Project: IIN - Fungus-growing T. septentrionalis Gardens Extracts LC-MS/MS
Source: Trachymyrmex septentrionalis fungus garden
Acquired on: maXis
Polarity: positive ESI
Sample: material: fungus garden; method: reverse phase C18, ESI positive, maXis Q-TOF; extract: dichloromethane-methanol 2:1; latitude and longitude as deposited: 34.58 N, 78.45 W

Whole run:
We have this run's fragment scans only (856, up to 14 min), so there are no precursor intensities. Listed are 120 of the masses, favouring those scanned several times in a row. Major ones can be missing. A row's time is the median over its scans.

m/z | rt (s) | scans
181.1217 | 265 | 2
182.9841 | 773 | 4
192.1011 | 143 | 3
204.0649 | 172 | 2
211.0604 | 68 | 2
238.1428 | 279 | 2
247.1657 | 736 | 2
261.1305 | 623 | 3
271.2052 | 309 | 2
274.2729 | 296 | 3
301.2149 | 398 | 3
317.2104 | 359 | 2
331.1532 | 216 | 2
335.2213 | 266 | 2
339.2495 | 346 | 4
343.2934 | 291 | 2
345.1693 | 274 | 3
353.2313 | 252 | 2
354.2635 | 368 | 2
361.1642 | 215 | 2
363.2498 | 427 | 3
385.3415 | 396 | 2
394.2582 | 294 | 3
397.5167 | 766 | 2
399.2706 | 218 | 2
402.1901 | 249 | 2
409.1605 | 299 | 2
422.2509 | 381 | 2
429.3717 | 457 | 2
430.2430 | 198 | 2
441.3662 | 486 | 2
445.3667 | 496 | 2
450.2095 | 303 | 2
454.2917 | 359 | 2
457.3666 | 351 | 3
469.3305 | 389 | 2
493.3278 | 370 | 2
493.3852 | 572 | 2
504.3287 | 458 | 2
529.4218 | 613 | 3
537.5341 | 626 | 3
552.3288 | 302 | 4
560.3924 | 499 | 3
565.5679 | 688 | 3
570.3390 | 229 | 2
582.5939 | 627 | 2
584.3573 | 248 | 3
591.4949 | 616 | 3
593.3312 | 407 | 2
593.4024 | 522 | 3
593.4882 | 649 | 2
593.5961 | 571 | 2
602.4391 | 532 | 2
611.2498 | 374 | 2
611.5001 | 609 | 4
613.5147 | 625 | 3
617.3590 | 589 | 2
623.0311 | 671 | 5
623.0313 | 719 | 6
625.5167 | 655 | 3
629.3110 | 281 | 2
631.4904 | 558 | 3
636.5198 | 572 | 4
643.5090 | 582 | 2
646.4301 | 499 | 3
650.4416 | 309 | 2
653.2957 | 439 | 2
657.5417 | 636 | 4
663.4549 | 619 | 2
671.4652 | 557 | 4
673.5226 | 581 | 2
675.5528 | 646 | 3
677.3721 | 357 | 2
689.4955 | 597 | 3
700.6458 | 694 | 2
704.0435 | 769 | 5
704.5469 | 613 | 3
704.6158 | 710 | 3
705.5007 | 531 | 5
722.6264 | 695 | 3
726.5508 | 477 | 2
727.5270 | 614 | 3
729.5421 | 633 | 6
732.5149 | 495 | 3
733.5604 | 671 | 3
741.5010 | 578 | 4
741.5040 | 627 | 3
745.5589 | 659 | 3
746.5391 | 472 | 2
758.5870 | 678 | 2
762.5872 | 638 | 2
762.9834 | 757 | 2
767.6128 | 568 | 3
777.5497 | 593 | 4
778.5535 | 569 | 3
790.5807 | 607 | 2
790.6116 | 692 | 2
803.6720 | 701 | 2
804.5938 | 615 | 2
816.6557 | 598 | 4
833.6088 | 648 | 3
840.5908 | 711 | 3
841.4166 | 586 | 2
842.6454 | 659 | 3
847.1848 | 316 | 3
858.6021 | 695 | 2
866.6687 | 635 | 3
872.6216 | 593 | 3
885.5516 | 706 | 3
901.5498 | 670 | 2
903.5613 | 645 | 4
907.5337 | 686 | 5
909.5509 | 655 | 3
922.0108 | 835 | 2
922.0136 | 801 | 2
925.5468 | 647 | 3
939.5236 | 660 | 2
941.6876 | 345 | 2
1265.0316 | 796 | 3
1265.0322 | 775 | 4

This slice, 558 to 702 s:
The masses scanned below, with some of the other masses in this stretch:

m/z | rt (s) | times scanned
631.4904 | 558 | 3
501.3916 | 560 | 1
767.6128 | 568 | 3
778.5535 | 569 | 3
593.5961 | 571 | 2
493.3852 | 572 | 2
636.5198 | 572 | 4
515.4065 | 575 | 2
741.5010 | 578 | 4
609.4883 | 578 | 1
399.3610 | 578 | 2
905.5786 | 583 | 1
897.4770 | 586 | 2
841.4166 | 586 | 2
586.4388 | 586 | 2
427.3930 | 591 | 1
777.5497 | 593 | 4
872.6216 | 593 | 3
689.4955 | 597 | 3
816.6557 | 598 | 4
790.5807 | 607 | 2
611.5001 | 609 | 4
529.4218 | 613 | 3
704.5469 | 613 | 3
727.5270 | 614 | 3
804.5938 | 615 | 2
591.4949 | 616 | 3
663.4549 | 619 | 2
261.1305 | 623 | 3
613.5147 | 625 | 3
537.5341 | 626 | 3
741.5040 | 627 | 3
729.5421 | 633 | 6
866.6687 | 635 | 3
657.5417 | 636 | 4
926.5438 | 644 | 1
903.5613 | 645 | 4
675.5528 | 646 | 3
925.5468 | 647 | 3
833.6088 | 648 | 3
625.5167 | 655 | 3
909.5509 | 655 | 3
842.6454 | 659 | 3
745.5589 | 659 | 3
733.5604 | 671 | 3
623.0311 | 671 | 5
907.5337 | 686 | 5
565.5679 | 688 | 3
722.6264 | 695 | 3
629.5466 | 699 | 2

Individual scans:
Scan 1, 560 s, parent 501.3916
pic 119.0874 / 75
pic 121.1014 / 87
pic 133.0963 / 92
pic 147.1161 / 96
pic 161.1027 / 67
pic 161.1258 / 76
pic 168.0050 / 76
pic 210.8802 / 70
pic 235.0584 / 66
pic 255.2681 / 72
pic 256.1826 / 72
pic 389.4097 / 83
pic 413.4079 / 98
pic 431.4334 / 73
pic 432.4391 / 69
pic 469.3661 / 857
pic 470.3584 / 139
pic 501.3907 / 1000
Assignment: Mass differences fit CH4O to 469.3661. Low-mass fragments fit 133.0963 C5H13N2O2+, 121.1014 C9H13+.

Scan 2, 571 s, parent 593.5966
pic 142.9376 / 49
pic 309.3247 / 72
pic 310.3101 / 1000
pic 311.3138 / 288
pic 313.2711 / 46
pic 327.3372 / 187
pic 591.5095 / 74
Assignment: Likely formula C38H76N2O2 ([M+H]+, ion C38H77N2O2+). This scan alone may not settle the call.
Chance of each structure for C38H76N2O2 [M+H]+:
31% CCCCCCCCCCCCCCCCCC(=O)NCCNC(=O)CCCCCCCCCCCCCCCCC
5% CC(C)CCCCCCCCCCCCCCC(=O)NCCNC(=O)CCCCCCCCCCCCCCC(C)C
64% not listed
Fragment ions:
m/z 309.3247 C20H41N2+
m/z 310.3101 C20H40NO+
m/z 327.3372 C20H43N2O+

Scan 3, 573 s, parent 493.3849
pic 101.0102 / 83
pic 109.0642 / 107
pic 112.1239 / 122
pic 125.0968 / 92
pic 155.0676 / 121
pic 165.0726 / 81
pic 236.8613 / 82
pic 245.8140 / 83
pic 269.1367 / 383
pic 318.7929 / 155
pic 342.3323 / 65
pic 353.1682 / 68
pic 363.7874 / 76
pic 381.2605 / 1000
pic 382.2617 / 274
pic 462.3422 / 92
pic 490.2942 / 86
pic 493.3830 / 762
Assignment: Likely formula C28H54O5 ([M+Na]+, ion C28H54NaO5+). This scan alone may not settle the call.
Chance of each structure for C28H54O5 [M+Na]+:
17% 2-ethylhexyl 6-[6-(2-ethylhexoxy)-6-oxohexoxy]hexanoate, CCCCC(CC)COC(=O)CCCCCOCCCCCC(=O)OCC(CC)CCCC
83% not listed
Fragment ions:
m/z 109.0642 C7H9O+
m/z 125.0968 C8H13O+
m/z 155.0676 C6H12NaO3+
m/z 381.2605 C20H38NaO5+ loss of C8H16
m/z 493.3830 precursor

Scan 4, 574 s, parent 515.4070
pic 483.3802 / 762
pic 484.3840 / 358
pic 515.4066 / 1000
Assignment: [M+Na]+ of C31H56O4; best candidate, uncertain: COC(C)(C)CCCC(C)(O)C1CCC2(C)C1C(O)CC1C3(C)CCC(O)C(C)(C)C3CCC12C. This scan alone may not settle the call.
Chance of each structure for C31H56O4 [M+Na]+:
66% COC(C)(C)CCCC(C)(O)C1CCC2(C)C1C(O)CC1C3(C)CCC(O)C(C)(C)C3CCC12C
34% not listed
Fragment ions:
m/z 483.3802 C30H52NaO3+ loss of CH4O
m/z 515.4066 precursor

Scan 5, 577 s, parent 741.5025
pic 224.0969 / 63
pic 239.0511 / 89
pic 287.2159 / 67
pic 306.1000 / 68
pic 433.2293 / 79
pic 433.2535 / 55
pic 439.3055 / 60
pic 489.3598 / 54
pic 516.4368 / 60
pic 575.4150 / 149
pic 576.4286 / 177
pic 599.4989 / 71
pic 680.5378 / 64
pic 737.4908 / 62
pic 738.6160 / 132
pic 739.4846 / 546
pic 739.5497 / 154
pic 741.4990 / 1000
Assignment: Tentative composition C41H74O9P+. This scan alone may not settle the call.

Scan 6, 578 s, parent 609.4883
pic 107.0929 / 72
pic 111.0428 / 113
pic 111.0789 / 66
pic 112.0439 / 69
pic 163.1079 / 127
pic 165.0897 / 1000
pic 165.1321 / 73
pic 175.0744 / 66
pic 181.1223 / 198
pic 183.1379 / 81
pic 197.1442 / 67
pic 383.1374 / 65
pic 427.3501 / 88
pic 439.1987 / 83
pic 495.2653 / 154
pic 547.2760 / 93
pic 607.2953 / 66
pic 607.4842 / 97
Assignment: Tentative composition C40H65O4+.
Fragment ions:
m/z 111.0428 C6H7O2+
m/z 165.0897 C10H13O2+
m/z 175.0744 C11H11O2+
m/z 181.1223 C11H17O2+
m/z 183.1379 C11H19O2+

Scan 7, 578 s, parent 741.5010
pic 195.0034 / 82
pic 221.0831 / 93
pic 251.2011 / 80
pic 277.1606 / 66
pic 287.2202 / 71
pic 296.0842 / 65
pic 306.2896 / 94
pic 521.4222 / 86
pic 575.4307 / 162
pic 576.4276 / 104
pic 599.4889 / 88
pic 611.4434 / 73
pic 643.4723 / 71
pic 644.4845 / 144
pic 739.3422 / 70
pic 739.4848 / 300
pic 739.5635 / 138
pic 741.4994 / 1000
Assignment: Tentative composition C41H74O9P+. This scan alone may not settle the call.

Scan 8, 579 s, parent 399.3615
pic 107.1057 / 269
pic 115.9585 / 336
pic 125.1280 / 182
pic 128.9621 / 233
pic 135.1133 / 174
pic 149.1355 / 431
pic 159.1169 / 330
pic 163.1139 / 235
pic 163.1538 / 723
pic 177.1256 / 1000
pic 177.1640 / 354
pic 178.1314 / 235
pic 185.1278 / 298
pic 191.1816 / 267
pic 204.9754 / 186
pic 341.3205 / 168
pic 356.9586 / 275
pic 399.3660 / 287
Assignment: Tentative composition C28H47O+. Some main peaks are unassigned, so the spectrum may be mixed.

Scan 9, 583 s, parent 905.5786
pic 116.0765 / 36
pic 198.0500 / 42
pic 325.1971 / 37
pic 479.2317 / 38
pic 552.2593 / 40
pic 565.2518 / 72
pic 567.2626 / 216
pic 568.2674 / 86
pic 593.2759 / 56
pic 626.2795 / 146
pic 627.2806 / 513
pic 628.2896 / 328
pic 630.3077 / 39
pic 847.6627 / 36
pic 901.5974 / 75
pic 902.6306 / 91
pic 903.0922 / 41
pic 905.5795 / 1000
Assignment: Tentative composition C55H77N4O7+.
Chance of each structure for C55H76N4O7 [M+H]+:
20% C=Cc1c2[nH]c(c1C)C=C1NC(C3=c4[nH]c(c(C)c4C(=O)C3C(=O)OC)=Cc3[nH]c(c(=CO)c3CC)=C2O)C(CCC(=O)OCC=C(C)CCCC(C)CCCC(C)CCCC(C)C)C1C
13% CCC1c2cc3[nH]c4c(c3C)C(=O)C(O)(C(=O)OC)c4c3nc(cc4[nH]c(cc(n2)C1C)c(C(C)=O)c4C)C(C)C3CCC(=O)OCC=C(C)CCCC(C)CCCC(C)CCCC(C)C
67% not listed
Fragment ions:
m/z 198.0500 C7H8N3O4+
m/z 567.2626 C33H35N4O5+
m/z 593.2759 C35H37N4O5+
m/z 627.2806 C35H39N4O7+
m/z 905.5795 precursor

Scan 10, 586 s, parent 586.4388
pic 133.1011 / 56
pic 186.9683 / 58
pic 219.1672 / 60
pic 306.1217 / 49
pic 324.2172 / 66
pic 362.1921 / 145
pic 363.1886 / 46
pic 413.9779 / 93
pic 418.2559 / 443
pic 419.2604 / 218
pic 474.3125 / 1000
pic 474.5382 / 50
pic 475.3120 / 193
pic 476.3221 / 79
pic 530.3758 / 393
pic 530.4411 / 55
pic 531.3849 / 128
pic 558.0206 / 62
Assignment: Mass differences fit C4H8 to 530.3758. Low-mass fragments fit 133.1011 C10H13+.

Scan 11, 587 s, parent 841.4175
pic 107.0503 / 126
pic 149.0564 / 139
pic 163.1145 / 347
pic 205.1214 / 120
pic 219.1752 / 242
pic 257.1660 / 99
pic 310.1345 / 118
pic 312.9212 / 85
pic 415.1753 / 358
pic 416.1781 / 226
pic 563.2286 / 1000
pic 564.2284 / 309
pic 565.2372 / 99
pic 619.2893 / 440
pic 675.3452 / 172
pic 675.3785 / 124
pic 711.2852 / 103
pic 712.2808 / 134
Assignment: [M+H]+ of C49H60O12; best candidate, uncertain: CC(C)(C)c1cc(CCC(=O)OCC(COC(=O)CCc2ccc(O)cc2)(COC(=O)CCc2ccc(O)cc2)COC(=O)CCc2ccc(O)cc2)cc(C(C)(C)C)c1O.
Chance of each structure for C49H60O12 [M+H]+:
60% CC(C)(C)c1cc(CCC(=O)OCC(COC(=O)CCc2ccc(O)cc2)(COC(=O)CCc2ccc(O)cc2)COC(=O)CCc2ccc(O)cc2)cc(C(C)(C)C)c1O
40% not listed
Fragment ions:
m/z 107.0503 C7H7O+
m/z 205.1214 C13H17O2+
m/z 219.1752 C15H23O+
m/z 415.1753 C23H27O7+
m/z 563.2286 C32H35O9+
m/z 619.2893 C36H43O9+
m/z 675.3452 C47H47O4+
m/z 711.2852 C41H43O11+ loss of C8H18O

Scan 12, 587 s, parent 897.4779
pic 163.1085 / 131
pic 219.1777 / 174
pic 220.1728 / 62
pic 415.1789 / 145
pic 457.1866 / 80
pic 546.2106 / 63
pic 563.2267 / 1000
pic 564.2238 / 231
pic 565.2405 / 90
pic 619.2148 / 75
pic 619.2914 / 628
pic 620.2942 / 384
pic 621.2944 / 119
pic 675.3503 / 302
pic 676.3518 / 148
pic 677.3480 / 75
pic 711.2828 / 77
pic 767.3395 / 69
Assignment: Tentative composition C53H69O12+.
Chance of each structure for C53H68O12 [M+H]+:
14% CC(C)(C)c1cc(CCC(=O)OCC(COC(=O)CCc2ccc(O)cc2)(COC(=O)CCc2ccc(O)cc2)COC(=O)CCc2cc(C(C)(C)C)c(O)c(C(C)(C)C)c2)ccc1O (in silico)
86% not listed
Fragment ions:
m/z 415.1789 C16H31O12+
m/z 457.1866 C25H29O8+
m/z 563.2267 C32H35O9+
m/z 565.2405 C32H37O9+
m/z 619.2148 C34H35O11+
m/z 619.2914 C36H43O9+
m/z 675.3503 C40H51O9+
m/z 711.2828 C41H43O11+ loss of C12H26O
m/z 767.3395 C45H51O11+ loss of C8H18O

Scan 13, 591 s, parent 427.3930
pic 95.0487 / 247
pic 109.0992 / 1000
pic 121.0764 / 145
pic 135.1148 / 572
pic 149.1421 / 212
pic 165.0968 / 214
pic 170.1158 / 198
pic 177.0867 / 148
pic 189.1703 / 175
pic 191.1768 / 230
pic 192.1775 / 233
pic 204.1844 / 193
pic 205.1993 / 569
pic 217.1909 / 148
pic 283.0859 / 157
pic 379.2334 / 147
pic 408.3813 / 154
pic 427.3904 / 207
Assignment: Tentative composition C30H51O+. Some main peaks are unassigned, so the spectrum may be mixed.

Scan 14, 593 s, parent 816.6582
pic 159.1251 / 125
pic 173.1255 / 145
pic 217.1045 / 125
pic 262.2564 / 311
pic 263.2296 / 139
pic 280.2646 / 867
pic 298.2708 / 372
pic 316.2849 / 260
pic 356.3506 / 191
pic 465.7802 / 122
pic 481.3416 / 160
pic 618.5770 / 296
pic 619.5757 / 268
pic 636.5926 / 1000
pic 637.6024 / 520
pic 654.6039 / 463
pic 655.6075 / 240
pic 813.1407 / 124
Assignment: Likely formula C46H89NO10 ([M+H]+, ion C46H90NO10+). Class: Sphingolipids.
Fragment ions:
m/z 280.2646 C18H34NO+
m/z 316.2849 C18H38NO3+
m/z 356.3506 C22H46NO2+
m/z 618.5770 C40H76NO3+ loss of C6H14O7
m/z 619.5757 C44H75O+
m/z 636.5926 C40H78NO4+ loss of C6H12O6
m/z 654.6039 C40H80NO5+ loss of C6H10O5
m/z 655.6075 C44H79O3+

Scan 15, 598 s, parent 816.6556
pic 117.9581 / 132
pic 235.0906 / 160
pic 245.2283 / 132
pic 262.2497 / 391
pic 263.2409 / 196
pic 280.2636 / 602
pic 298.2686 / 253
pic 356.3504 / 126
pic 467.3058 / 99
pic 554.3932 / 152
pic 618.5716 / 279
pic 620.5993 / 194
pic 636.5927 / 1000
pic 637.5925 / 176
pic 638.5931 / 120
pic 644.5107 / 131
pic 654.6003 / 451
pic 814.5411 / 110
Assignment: Likely formula C46H89NO10 ([M+H]+, ion C46H90NO10+).
Fragment ions:
m/z 245.2283 C18H29+
m/z 280.2636 C18H34NO+
m/z 356.3504 C22H46NO2+
m/z 554.3932 C27H56NO10+
m/z 620.5993 C40H78NO3+ loss of C6H12O7
m/z 636.5927 C40H78NO4+ loss of C6H12O6
m/z 637.5925 C44H77O2+
m/z 644.5107 C36H70NO8+ loss of C10H20O2
m/z 654.6003 C40H80NO5+ loss of C6H10O5

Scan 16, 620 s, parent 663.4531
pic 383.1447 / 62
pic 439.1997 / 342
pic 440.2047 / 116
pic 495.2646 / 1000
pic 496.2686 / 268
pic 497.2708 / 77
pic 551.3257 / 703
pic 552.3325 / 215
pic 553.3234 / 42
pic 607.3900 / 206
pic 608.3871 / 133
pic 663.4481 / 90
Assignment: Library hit: Tris(2,4-di-tert-butylphenyl)phosphate; C42H63O4P; [M+H]+; CC(C)(C)c1ccc(OP(=O)(Oc2ccc(C(C)(C)C)cc2C(C)(C)C)Oc2ccc(C(C)(C)C)cc2C(C)(C)C)c(C(C)(C)C)c1.
Fragment ions:
m/z 439.1997 C26H32O4P+
m/z 495.2646 C30H40O4P+ loss of C12H24
m/z 551.3257 C34H48O4P+ loss of C8H16
m/z 607.3900 C38H56O4P+ loss of C4H8
m/z 663.4481 precursor

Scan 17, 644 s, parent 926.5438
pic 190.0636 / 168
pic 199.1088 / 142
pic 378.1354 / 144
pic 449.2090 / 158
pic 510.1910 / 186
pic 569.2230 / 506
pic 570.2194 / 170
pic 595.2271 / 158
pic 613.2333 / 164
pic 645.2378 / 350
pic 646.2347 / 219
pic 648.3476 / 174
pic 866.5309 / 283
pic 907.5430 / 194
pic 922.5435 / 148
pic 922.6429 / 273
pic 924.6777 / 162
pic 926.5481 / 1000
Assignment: Unassigned.

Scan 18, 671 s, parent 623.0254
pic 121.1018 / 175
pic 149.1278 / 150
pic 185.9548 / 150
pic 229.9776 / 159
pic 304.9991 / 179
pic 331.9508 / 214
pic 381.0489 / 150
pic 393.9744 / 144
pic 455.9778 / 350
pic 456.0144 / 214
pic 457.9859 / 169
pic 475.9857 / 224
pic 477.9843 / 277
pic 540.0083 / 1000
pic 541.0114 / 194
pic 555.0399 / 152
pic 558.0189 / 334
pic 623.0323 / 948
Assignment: Low-mass fragments fit 149.1278 C6H17N2O2+, 121.1018 C9H13+.

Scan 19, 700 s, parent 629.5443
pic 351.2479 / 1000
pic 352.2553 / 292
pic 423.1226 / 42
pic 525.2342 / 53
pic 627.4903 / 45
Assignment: Ranked ion formulas (unconfirmed): C36H73N2O6+ 0.08.

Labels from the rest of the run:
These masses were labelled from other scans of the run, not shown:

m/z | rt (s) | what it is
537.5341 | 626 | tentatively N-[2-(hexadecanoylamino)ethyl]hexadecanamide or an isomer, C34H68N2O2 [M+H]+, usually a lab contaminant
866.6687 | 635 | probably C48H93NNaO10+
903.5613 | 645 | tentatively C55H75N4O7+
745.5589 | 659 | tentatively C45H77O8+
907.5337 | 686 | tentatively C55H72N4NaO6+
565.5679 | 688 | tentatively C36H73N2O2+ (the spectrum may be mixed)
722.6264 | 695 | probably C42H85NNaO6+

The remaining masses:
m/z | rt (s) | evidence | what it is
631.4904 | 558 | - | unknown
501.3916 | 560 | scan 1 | unknown
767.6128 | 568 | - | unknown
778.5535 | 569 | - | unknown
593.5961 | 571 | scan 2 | probably C38H76N2O2 [M+H]+
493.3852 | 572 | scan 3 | probably C28H54O5 [M+Na]+
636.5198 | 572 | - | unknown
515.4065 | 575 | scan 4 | tentatively COC(C)(C)CCCC(C)(O)C1CCC2(C)C1C(O)CC1C3(C)CCC(O)C(C)(C)C3CCC12C, C31H56O4 [M+Na]+
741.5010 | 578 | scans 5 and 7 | tentatively C41H74O9P+
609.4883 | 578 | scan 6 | tentatively C40H65O4+
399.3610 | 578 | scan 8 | tentatively C28H47O+ (the spectrum may be mixed)
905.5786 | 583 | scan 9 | tentatively C55H77N4O7+
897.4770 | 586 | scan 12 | tentatively C53H69O12+
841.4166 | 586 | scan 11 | tentatively CC(C)(C)c1cc(CCC(=O)OCC(COC(=O)CCc2ccc(O)cc2)(COC(=O)CCc2ccc(O)cc2)COC(=O)CCc2ccc(O)cc2)cc(C(C)(C)C)c1O, C49H60O12 [M+H]+, usually a lab contaminant
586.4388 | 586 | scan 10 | unknown
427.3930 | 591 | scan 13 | tentatively C30H51O+ (the spectrum may be mixed)
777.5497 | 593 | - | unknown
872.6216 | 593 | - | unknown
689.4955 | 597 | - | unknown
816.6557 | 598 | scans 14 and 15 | probably C46H89NO10 [M+H]+
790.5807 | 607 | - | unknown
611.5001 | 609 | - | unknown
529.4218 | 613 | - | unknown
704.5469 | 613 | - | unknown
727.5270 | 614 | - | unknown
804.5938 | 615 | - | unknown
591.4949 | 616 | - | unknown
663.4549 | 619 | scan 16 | putatively Tris(2,4-di-tert-butylphenyl)phosphate, C42H63O4P [M+H]+, usually a lab contaminant
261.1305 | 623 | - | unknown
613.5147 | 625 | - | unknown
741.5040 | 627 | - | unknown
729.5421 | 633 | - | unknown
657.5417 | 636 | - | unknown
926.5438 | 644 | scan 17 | unknown
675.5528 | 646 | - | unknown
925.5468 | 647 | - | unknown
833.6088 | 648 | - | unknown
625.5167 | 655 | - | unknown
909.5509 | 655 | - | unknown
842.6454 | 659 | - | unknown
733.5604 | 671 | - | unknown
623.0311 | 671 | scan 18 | unknown
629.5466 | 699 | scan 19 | unknown